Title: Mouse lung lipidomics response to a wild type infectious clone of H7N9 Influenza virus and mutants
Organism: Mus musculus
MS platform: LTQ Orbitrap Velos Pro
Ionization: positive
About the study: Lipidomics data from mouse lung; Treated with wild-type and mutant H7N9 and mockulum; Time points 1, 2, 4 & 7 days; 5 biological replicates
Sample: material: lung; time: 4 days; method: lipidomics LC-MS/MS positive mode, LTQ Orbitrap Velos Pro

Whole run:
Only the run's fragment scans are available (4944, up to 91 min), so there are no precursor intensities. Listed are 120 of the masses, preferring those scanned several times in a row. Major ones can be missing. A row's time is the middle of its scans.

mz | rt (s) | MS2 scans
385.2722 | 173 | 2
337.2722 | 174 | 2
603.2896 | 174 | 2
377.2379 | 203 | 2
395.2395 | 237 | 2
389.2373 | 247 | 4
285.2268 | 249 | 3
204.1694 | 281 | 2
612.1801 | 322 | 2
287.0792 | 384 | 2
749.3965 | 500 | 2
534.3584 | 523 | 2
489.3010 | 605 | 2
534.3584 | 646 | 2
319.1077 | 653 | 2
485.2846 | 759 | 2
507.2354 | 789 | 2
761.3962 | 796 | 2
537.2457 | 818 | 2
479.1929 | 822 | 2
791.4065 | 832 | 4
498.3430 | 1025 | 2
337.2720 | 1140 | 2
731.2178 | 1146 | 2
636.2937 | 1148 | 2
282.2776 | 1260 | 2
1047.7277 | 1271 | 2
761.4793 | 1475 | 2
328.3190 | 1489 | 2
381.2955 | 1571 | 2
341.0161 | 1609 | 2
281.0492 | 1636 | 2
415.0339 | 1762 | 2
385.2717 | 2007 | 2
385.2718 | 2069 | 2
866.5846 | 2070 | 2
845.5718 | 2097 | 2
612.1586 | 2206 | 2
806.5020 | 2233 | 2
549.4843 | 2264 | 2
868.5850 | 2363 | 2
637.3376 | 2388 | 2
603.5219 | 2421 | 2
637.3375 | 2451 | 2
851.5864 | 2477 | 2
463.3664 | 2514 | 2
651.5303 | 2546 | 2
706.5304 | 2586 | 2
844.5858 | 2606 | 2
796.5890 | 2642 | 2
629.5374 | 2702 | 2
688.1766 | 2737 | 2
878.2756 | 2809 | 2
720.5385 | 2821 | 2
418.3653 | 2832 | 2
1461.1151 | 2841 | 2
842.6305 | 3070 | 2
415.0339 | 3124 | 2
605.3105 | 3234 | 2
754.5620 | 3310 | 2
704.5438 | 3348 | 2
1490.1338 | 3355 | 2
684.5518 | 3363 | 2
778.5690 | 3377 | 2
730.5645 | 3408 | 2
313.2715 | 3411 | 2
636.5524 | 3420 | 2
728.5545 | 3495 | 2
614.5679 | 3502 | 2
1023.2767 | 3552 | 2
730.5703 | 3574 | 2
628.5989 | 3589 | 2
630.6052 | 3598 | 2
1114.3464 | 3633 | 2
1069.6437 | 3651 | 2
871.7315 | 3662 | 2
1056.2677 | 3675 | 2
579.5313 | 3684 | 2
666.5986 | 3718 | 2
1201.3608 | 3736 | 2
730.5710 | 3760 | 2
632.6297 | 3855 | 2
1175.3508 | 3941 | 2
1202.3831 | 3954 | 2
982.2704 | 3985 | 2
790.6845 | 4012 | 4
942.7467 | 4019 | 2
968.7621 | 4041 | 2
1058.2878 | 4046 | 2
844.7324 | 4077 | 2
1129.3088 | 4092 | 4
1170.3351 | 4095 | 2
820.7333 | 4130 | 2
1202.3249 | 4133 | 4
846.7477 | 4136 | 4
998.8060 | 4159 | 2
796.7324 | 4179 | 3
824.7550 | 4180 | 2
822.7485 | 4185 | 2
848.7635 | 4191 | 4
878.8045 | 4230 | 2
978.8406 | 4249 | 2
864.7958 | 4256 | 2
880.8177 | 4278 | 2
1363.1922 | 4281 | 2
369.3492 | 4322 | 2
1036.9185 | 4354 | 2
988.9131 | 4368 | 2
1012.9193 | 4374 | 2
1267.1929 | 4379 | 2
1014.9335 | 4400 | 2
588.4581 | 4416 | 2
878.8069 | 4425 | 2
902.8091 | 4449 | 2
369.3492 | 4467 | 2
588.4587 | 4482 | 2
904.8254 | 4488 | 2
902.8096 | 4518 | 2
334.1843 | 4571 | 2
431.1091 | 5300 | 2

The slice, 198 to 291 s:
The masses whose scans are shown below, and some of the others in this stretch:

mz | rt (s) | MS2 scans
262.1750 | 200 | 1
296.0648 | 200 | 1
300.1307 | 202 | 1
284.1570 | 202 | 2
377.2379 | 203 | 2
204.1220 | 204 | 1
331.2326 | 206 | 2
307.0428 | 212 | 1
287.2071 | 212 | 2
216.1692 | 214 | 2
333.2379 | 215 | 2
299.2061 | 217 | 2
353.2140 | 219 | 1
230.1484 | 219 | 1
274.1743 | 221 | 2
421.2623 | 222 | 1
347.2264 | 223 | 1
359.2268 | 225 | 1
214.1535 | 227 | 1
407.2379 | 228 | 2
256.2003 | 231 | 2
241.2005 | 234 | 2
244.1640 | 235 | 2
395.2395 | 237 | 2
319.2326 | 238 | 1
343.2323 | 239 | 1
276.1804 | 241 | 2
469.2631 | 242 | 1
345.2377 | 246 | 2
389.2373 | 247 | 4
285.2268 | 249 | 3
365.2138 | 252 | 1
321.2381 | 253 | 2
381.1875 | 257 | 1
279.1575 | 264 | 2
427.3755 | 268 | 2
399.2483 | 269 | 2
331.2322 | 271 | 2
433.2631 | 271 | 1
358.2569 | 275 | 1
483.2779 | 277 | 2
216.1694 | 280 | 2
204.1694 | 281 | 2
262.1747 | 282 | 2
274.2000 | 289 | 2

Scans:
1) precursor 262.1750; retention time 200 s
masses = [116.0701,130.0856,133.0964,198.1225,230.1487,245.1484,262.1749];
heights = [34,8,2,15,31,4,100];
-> Ion C11H24N3O4+, likely [M+H]+ of C11H23N3O4; structure open. Likely class: Carboxylic acids and derivatives.
Ranked candidates for C11H23N3O4 [M+H]+:
COC(=O)NCCCCNCCCNC(=O)OC (in silico) 0.22
something else 0.78
Assigned peaks:
m/z 116.0701 C5H10NO2+
m/z 130.0856 C6H12NO2+
m/z 133.0964 C5H13N2O2+
m/z 198.1225 C9H16N3O2+
m/z 230.1487 C10H20N3O3+ (loss of CH4O)
m/z 245.1484 C11H21N2O4+ (loss of NH3)
m/z 262.1749 precursor

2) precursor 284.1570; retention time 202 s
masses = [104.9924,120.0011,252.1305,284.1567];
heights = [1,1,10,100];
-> Elutes with scan 1, and together they fit one molecule, C11H23N3O4, as [M+H]+ there and [M+Na]+ here. The ion is then C11H23N3NaO4+.
Assigned peaks:
m/z 252.1305 C10H19N3NaO3+ (loss of CH4O)
m/z 284.1567 precursor

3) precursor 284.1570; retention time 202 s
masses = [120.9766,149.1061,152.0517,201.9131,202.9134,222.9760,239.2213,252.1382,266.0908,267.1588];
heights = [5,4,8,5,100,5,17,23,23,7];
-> Appears at about the same time as scan 1, and the two masses fit one molecule, C11H23N3O4, as [M+H]+ there and [M+Na]+ here. That would make the ion C11H23N3NaO4+.

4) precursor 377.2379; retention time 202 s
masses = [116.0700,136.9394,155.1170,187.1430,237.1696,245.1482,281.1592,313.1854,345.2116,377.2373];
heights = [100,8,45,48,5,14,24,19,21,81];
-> [M+H]+ of C16H32N4O6; best candidate, uncertain: COC(=O)NCCCNCCCCN(CCCNC(=O)OC)C(=O)OC.
Ranked candidates for C16H32N4O6 [M+H]+:
COC(=O)NCCCNCCCCN(CCCNC(=O)OC)C(=O)OC 0.69
something else 0.31
Assigned peaks:
m/z 116.0700 C5H10NO2+
m/z 155.1170 C8H15N2O+
m/z 187.1430 C9H19N2O2+
m/z 245.1482 C11H21N2O4+
m/z 281.1592 C13H21N4O3+
m/z 313.1854 C14H25N4O4+
m/z 345.2116 C15H29N4O5+ (loss of CH4O)
m/z 377.2373 precursor

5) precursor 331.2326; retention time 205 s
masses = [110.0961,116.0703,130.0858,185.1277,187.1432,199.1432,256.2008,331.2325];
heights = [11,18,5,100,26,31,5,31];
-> Small ions: 130.0858 C6H12NO2+, 116.0703 C5H10NO2+, 110.0961 C7H12N+. Candidate ion formulas, none certain: C15H31N4O4+, score 0.13. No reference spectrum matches.

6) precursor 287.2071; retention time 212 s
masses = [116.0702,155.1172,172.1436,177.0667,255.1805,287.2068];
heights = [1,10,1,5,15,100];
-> Precursor loses CH4O to 255.1805. Small ions: 155.1172 C8H15N2O+, 116.0702 C5H10NO2+. Formula: undetermined. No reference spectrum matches.

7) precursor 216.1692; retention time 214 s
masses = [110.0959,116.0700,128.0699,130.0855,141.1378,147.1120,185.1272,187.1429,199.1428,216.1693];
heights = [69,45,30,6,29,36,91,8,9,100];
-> Ion C10H22N3O2+, likely [M+H]+ of C10H21N3O2; structure open. Likely class: Carboxylic acids and derivatives.
Assigned peaks:
m/z 110.0959 C7H12N+
m/z 116.0700 C5H10NO2+
m/z 128.0699 C6H10NO2+ (loss of C4H12N2)
m/z 130.0855 C6H12NO2+ (loss of C4H10N2)
m/z 141.1378 C8H17N2+ (loss of C2H5NO2)
m/z 147.1120 C6H15N2O2+ (loss of C4H7N)
m/z 185.1272 C9H17N2O2+ (loss of CH5N)
m/z 187.1429 C9H19N2O2+ (loss of CH3N)
m/z 199.1428 C10H19N2O2+ (loss of NH3)
m/z 216.1693 precursor

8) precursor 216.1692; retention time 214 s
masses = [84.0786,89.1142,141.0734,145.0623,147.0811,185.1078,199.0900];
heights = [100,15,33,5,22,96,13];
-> Ion formula C10H22N3O2+; adduct and structure open. A better scan would help confirm this. Much of the strong signal is not assigned to this ion.

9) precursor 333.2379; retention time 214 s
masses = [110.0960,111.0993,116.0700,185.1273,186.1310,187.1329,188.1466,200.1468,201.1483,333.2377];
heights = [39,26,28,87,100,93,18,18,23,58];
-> Small ions: 116.0700 C5H10NO2+, 110.0960 C7H12N+. Formula: undetermined. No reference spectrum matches.

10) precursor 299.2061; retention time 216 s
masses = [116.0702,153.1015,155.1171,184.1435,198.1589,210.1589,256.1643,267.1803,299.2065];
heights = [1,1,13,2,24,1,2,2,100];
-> Precursor loses CH4O to 267.1803. Candidate ion formulas, none certain: C14H27N4O3+, score 0.73. Top candidate: [M+H]+ of C14H26N4O3. Assuming C14H27N4O3+: assigned ions: 267.1803 C13H23N4O2+, 256.1643 C12H22N3O3+, 210.1589 C11H20N3O+, 198.1589 C10H20N3O+, 184.1435 C9H18N3O+, 155.1171 C8H15N2O+, 153.1015 C8H13N2O+, 116.0702 C5H10NO2+. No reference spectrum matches.

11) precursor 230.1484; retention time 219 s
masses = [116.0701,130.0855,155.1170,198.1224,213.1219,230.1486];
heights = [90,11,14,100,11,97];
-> Ion formula C10H20N3O3+; adduct and structure open.
Assigned peaks:
m/z 116.0701 C5H10NO2+
m/z 130.0855 C6H12NO2+
m/z 155.1170 C8H15N2O+ (loss of C2H5NO2)
m/z 198.1224 C9H16N3O2+ (loss of CH4O)
m/z 213.1219 C10H17N2O3+ (loss of NH3)
m/z 230.1486 precursor

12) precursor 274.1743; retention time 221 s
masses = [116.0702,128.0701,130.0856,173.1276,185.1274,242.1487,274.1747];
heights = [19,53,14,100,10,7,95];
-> Tentative composition C12H24N3O4+.
Assigned peaks:
m/z 116.0702 C5H10NO2+
m/z 128.0701 C6H10NO2+
m/z 130.0856 C6H12NO2+
m/z 173.1276 C8H17N2O2+
m/z 185.1274 C9H17N2O2+ (loss of C3H7NO2)
m/z 242.1487 C11H20N3O3+ (loss of CH4O)
m/z 274.1747 precursor

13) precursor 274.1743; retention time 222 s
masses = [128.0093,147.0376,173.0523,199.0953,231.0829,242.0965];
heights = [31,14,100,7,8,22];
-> Tentative composition C12H24N3O4+. A better scan would help confirm this. Much of the strong signal is not assigned to this ion.

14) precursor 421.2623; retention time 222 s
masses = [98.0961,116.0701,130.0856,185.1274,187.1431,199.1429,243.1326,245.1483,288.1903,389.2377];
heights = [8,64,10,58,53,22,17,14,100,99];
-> Precursor loses CH4O to 389.2377. Small ions: 130.0856 C6H12NO2+, 116.0701 C5H10NO2+, 98.0961 C6H12N+. Candidate ion formulas, none certain: C18H37N4O7+, score 0.16. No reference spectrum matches.

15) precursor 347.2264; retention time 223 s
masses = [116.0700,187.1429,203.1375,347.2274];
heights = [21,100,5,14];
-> Formula only (level 4): C15H30N4O5, [M+H]+.
Assigned peaks:
m/z 116.0700 C5H10NO2+
m/z 187.1429 C9H19N2O2+
m/z 203.1375 C9H19N2O3+
m/z 347.2274 precursor

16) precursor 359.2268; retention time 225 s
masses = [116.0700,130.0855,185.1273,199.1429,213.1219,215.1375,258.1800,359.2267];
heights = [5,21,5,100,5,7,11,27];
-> Tentative composition C16H31N4O5+.
Assigned peaks:
m/z 116.0700 C5H10NO2+
m/z 130.0855 C6H12NO2+
m/z 185.1273 C9H17N2O2+
m/z 199.1429 C10H19N2O2+
m/z 213.1219 C10H17N2O3+
m/z 215.1375 C10H19N2O3+
m/z 258.1800 C12H24N3O3+
m/z 359.2267 precursor

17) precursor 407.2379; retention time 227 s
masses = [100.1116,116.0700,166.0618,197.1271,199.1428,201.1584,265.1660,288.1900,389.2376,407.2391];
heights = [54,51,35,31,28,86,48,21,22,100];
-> Small ions: 116.0700 C5H10NO2+, 100.1116 C6H14N+. Formula: undetermined. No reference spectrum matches.

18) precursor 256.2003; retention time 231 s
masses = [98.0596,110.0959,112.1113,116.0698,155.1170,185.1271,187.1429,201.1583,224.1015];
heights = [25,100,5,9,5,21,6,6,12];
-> Candidate ion formulas, none certain: C13H26N3O2+, score 0.78. Top candidate: [M+H]+ of C13H25N3O2. Assuming C13H26N3O2+: assigned product ions: 201.1583 C10H21N2O2+, 187.1429 C9H19N2O2+, 185.1271 C9H17N2O2+, 155.1170 C8H15N2O+, 116.0698 C5H10NO2+, 112.1113 C7H14N+, 110.0959 C7H12N+, 98.0596 C5H8NO+. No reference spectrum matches.

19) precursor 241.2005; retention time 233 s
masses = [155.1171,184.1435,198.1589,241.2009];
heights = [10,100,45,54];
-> Tentative composition C12H25N4O+.
Assigned peaks:
m/z 155.1171 C8H15N2O+ (loss of C4H10N2)
m/z 184.1435 C9H18N3O+ (loss of C3H7N)
m/z 198.1589 C10H20N3O+ (loss of C2H5N)
m/z 241.2009 precursor

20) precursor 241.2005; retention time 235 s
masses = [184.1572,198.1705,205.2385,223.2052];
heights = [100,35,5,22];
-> Tentative composition C12H25N4O+. Another ion of the same compound would help confirm this.

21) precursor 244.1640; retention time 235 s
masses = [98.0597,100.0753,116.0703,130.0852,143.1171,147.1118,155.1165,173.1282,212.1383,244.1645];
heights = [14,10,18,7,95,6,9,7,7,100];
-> Tentative composition C11H22N3O3+. Another ion of the same compound would help confirm this.
Assigned peaks:
m/z 98.0597 C5H8NO+
m/z 100.0753 C5H10NO+
m/z 116.0703 C5H10NO2+
m/z 130.0852 C6H12NO2+
m/z 143.1171 C7H15N2O+
m/z 147.1118 C6H15N2O2+ (loss of C5H7NO)
m/z 155.1165 C8H15N2O+ (loss of C3H7NO2)
m/z 173.1282 C8H17N2O2+ (loss of C3H5NO)
m/z 212.1383 C10H18N3O2+ (loss of CH4O)
m/z 244.1645 precursor

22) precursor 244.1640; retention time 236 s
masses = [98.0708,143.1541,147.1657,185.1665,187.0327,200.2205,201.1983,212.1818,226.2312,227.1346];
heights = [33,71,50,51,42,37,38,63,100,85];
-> Tentative composition C11H22N3O3+. Another ion of the same compound would help confirm this. Much of the strong signal is not assigned to this ion.

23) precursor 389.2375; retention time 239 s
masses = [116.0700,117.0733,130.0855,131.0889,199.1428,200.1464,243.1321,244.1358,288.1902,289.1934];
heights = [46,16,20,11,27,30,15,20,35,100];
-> Small ions: 130.0855 C6H12NO2+, 116.0700 C5H10NO2+. Formula: undetermined. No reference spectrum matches.

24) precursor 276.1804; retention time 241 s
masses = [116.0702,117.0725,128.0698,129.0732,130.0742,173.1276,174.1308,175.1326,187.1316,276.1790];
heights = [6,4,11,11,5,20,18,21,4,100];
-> Small ions: 128.0698 C6H10NO2+, 116.0702 C5H10NO2+. Formula: undetermined. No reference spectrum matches.

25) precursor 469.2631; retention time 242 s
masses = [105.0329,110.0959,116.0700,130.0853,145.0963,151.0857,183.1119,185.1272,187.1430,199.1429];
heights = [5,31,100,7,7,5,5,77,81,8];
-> Small ions: 145.0963 C6H13N2O2+, 130.0853 C6H12NO2+, 116.0700 C5H10NO2+, 110.0959 C7H12N+. Candidate ion formulas, none certain: C22H37N4O7+, score 0.24. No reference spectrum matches.

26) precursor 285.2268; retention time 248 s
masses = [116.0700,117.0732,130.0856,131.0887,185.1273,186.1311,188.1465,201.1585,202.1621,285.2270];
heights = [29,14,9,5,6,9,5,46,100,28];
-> Small ions: 130.0856 C6H12NO2+, 116.0700 C5H10NO2+. Formula: undetermined. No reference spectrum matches.

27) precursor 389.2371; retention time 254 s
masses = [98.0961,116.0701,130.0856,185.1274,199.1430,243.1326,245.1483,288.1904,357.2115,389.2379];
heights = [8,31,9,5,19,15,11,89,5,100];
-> Candidate ion formulas, none certain: C17H33N4O6+, score 0.58. Top candidate: [M+H]+ of C17H32N4O6. Assuming C17H33N4O6+: fragment formulas: 357.2115 C16H29N4O5+, 288.1904 C13H26N3O4+, 245.1483 C11H21N2O4+, 243.1326 C11H19N2O4+, 199.1430 C10H19N2O2+, 185.1274 C9H17N2O2+, 130.0856 C6H12NO2+, 116.0701 C5H10NO2+, 98.0961 C6H12N+. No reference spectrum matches.

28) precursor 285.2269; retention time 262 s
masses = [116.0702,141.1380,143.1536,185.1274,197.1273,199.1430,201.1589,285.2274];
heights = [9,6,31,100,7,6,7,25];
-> Candidate ion formulas, none certain: C14H29N4O2+, score 0.77. Top candidate: [M+H]+ of C14H28N4O2. Assuming C14H29N4O2+: fragment formulas: 201.1589 C10H21N2O2+, 199.1430 C10H19N2O2+, 197.1273 C10H17N2O2+, 185.1274 C9H17N2O2+, 143.1536 C8H19N2+, 141.1380 C8H17N2+, 116.0702 C5H10NO2+. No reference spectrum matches.

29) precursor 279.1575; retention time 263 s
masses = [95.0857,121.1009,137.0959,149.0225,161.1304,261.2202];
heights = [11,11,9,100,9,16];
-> Ion C16H23O4+, likely [M+H]+ of C16H22O4; structure open. Likely class: Benzene and substituted derivatives.
Assigned peaks:
m/z 95.0857 C7H11+
m/z 121.1009 C9H13+
m/z 137.0959 C9H13O+
m/z 149.0225 C8H5O3+

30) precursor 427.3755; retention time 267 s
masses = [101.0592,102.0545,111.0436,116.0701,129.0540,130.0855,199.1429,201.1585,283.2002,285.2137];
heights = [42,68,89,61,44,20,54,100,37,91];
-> Small ions: 130.0855 C6H12NO2+, 129.0540 C6H9O3+, 116.0701 C5H10NO2+, 111.0436 C6H7O2+, 102.0545 C4H8NO2+, 101.0592 C5H9O2+. Formula: undetermined. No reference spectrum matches.

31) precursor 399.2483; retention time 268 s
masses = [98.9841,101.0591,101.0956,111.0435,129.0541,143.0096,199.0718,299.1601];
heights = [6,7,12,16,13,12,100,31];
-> Level 3: C18H39O7P | [M+H]+ | Tri(butoxyethyl)phosphate or isomer | CCCCOCCOP(=O)(OCCOCCCC)OCCOCCCC. Class: Organic phosphoric acids and derivatives.
Assigned peaks:
m/z 98.9841 H4O4P+
m/z 101.0956 C6H13O+
m/z 143.0096 C2H8O5P+
m/z 199.0718 C6H16O5P+
m/z 299.1601 C12H28O6P+

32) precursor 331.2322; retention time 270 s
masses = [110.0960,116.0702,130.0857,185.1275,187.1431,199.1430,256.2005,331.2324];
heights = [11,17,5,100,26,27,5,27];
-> Candidate ion formulas, none certain: C15H31N4O4+, score 0.78. Top candidate: [M+H]+ of C15H30N4O4. Assuming C15H31N4O4+: peaks explained: 256.2005 C13H26N3O2+, 199.1430 C10H19N2O2+, 187.1431 C9H19N2O2+, 185.1275 C9H17N2O2+, 130.0857 C6H12NO2+, 116.0702 C5H10NO2+, 110.0960 C7H12N+. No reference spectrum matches.

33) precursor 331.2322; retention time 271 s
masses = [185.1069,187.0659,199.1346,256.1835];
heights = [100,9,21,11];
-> Candidate ion formulas, none certain: C15H31N4O4+, score 0.18. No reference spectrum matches.

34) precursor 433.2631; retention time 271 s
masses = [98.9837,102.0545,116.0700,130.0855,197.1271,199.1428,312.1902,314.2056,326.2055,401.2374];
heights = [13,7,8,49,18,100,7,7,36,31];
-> Precursor loses CH4O to 401.2374. Small ions: 130.0855 C6H12NO2+, 116.0700 C5H10NO2+, 102.0545 C4H8NO2+. Candidate ion formulas, none certain: C19H37N4O7+, score 0.44. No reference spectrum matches.

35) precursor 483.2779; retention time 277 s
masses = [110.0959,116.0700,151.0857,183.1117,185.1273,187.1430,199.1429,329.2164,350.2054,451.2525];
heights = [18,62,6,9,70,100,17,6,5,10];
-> Small ions: 151.0857 C8H11N2O+, 116.0700 C5H10NO2+, 110.0959 C7H12N+. Candidate ion formulas, none certain: C23H39N4O7+, score 0.35. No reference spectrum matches.

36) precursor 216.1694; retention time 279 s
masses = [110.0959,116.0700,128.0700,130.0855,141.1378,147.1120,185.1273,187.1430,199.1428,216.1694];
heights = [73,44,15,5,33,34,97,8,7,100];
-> Ion C10H22N3O2+, likely [M+H]+ of C10H21N3O2; structure open. Likely class: Carboxylic acids and derivatives.
Assigned peaks:
m/z 110.0959 C7H12N+
m/z 116.0700 C5H10NO2+
m/z 128.0700 C6H10NO2+ (loss of C4H12N2)
m/z 130.0855 C6H12NO2+ (loss of C4H10N2)
m/z 141.1378 C8H17N2+ (loss of C2H5NO2)
m/z 147.1120 C6H15N2O2+ (loss of C4H7N)
m/z 185.1273 C9H17N2O2+ (loss of CH5N)
m/z 187.1430 C9H19N2O2+ (loss of CH3N)
m/z 199.1428 C10H19N2O2+ (loss of NH3)
m/z 216.1694 precursor

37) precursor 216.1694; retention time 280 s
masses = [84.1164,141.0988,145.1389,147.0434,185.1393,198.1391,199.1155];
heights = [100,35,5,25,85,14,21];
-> Ion formula C10H22N3O2+; adduct and structure open. A better scan would help confirm this. Much of the strong signal is not assigned to this ion.

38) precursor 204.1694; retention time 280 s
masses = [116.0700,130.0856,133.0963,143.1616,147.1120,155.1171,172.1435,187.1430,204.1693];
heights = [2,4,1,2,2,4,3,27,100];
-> Ion formula C9H22N3O2+; adduct and structure open.
Ranked candidates for C9H21N3O2 [M+H]+:
methyl N-[3-(4-aminobutylamino)propyl]carbamate, COC(=O)NCCCNCCCCN 0.10
NCCCNCCCCNC(=O)CO (in silico) 0.03
methyl N-[4-(3-aminopropylamino)butyl]carbamate, COC(=O)NCCCCNCCCN (in silico) 0.03
something else 0.84
Assigned peaks:
m/z 116.0700 C5H10NO2+ (loss of C4H12N2)
m/z 130.0856 C6H12NO2+ (loss of C3H10N2)
m/z 133.0963 C5H13N2O2+ (loss of C4H9N)
m/z 147.1120 C6H15N2O2+ (loss of C3H7N)
m/z 155.1171 C8H15N2O+
m/z 172.1435 C8H18N3O+ (loss of CH4O)
m/z 187.1430 C9H19N2O2+ (loss of NH3)
m/z 204.1693 precursor

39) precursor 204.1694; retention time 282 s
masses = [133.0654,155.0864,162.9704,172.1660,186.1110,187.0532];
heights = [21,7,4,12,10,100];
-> Ion formula C9H22N3O2+; adduct and structure open. A better scan would help confirm this. Much of the strong signal is not assigned to this ion.

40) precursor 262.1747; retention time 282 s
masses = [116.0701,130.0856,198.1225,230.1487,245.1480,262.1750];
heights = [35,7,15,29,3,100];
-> Ion C11H24N3O4+, likely [M+H]+ of C11H23N3O4; structure open. Likely class: Carboxylic acids and derivatives.
Ranked candidates for C11H23N3O4 [M+H]+:
COC(=O)NCCCCNCCCNC(=O)OC (in silico) 0.22
something else 0.78
Assigned peaks:
m/z 116.0701 C5H10NO2+
m/z 130.0856 C6H12NO2+
m/z 198.1225 C9H16N3O2+
m/z 230.1487 C10H20N3O3+ (loss of CH4O)
m/z 245.1480 C11H21N2O4+ (loss of NH3)
m/z 262.1750 precursor

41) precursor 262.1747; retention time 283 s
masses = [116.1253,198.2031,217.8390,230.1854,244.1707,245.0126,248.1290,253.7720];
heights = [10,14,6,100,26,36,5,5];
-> Tentative composition C11H24N3O4+. A better scan would help confirm this.

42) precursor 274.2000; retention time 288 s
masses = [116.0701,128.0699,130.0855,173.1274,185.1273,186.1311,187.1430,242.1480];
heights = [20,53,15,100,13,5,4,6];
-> Small ions: 130.0855 C6H12NO2+, 128.0699 C6H10NO2+, 116.0701 C5H10NO2+. Formula: undetermined. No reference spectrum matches.

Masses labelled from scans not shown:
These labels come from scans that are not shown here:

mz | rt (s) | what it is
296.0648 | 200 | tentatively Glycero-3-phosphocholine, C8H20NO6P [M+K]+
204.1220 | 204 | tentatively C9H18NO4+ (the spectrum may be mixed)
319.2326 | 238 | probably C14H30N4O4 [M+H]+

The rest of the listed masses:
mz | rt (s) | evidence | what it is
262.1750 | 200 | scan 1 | probably C11H23N3O4 [M+H]+
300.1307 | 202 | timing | probably [M+K]+ of the molecule that gives 262.1750 (C11H23N3O4)
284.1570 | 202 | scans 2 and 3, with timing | probably [M+Na]+ of the molecule that gives 262.1750 (C11H23N3O4)
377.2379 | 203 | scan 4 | tentatively COC(=O)NCCCNCCCCN(CCCNC(=O)OC)C(=O)OC, C16H32N4O6 [M+H]+
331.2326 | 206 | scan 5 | unassigned
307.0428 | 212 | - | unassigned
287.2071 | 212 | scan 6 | unassigned
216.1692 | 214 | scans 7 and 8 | probably C10H21N3O2 [M+H]+
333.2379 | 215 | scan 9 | unassigned
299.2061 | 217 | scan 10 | unassigned
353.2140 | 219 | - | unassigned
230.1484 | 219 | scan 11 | C10H20N3O3+
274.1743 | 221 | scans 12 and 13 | tentatively C12H24N3O4+
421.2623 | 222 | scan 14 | unassigned
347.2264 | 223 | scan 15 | probably C15H30N4O5 [M+H]+
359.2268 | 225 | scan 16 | tentatively C16H31N4O5+
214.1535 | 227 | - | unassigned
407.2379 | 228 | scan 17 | unassigned
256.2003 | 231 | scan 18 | unassigned
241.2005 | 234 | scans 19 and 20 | tentatively C12H25N4O+
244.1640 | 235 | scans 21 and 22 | tentatively C11H22N3O3+
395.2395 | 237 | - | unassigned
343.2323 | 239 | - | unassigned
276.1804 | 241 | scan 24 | unassigned
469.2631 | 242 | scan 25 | unassigned
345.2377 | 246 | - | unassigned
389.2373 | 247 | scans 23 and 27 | unassigned
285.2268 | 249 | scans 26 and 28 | unassigned
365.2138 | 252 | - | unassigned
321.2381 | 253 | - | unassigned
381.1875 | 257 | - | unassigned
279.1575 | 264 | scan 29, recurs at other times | probably C16H22O4 [M+H]+ (perhaps background, or a peak's tail)
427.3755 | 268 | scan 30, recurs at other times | unassigned (perhaps background, or a peak's tail)
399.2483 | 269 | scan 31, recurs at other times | tentatively Tri(butoxyethyl)phosphate or an isomer, C18H39O7P [M+H]+, usually a lab contaminant (perhaps background, or a peak's tail)
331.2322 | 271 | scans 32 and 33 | unassigned
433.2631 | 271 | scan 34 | unassigned
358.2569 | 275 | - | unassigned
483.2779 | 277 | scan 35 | unassigned
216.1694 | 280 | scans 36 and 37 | probably C10H21N3O2 [M+H]+
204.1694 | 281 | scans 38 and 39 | C9H22N3O2+
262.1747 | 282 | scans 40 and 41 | probably C11H23N3O4 [M+H]+
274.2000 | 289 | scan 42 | unassigned

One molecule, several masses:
- At 200 s, 3 masses probably come from one molecule, C11H23N3O4: 262.1750 [M+H]+, 284.1570 [M+Na]+ and 300.1307 [M+K]+.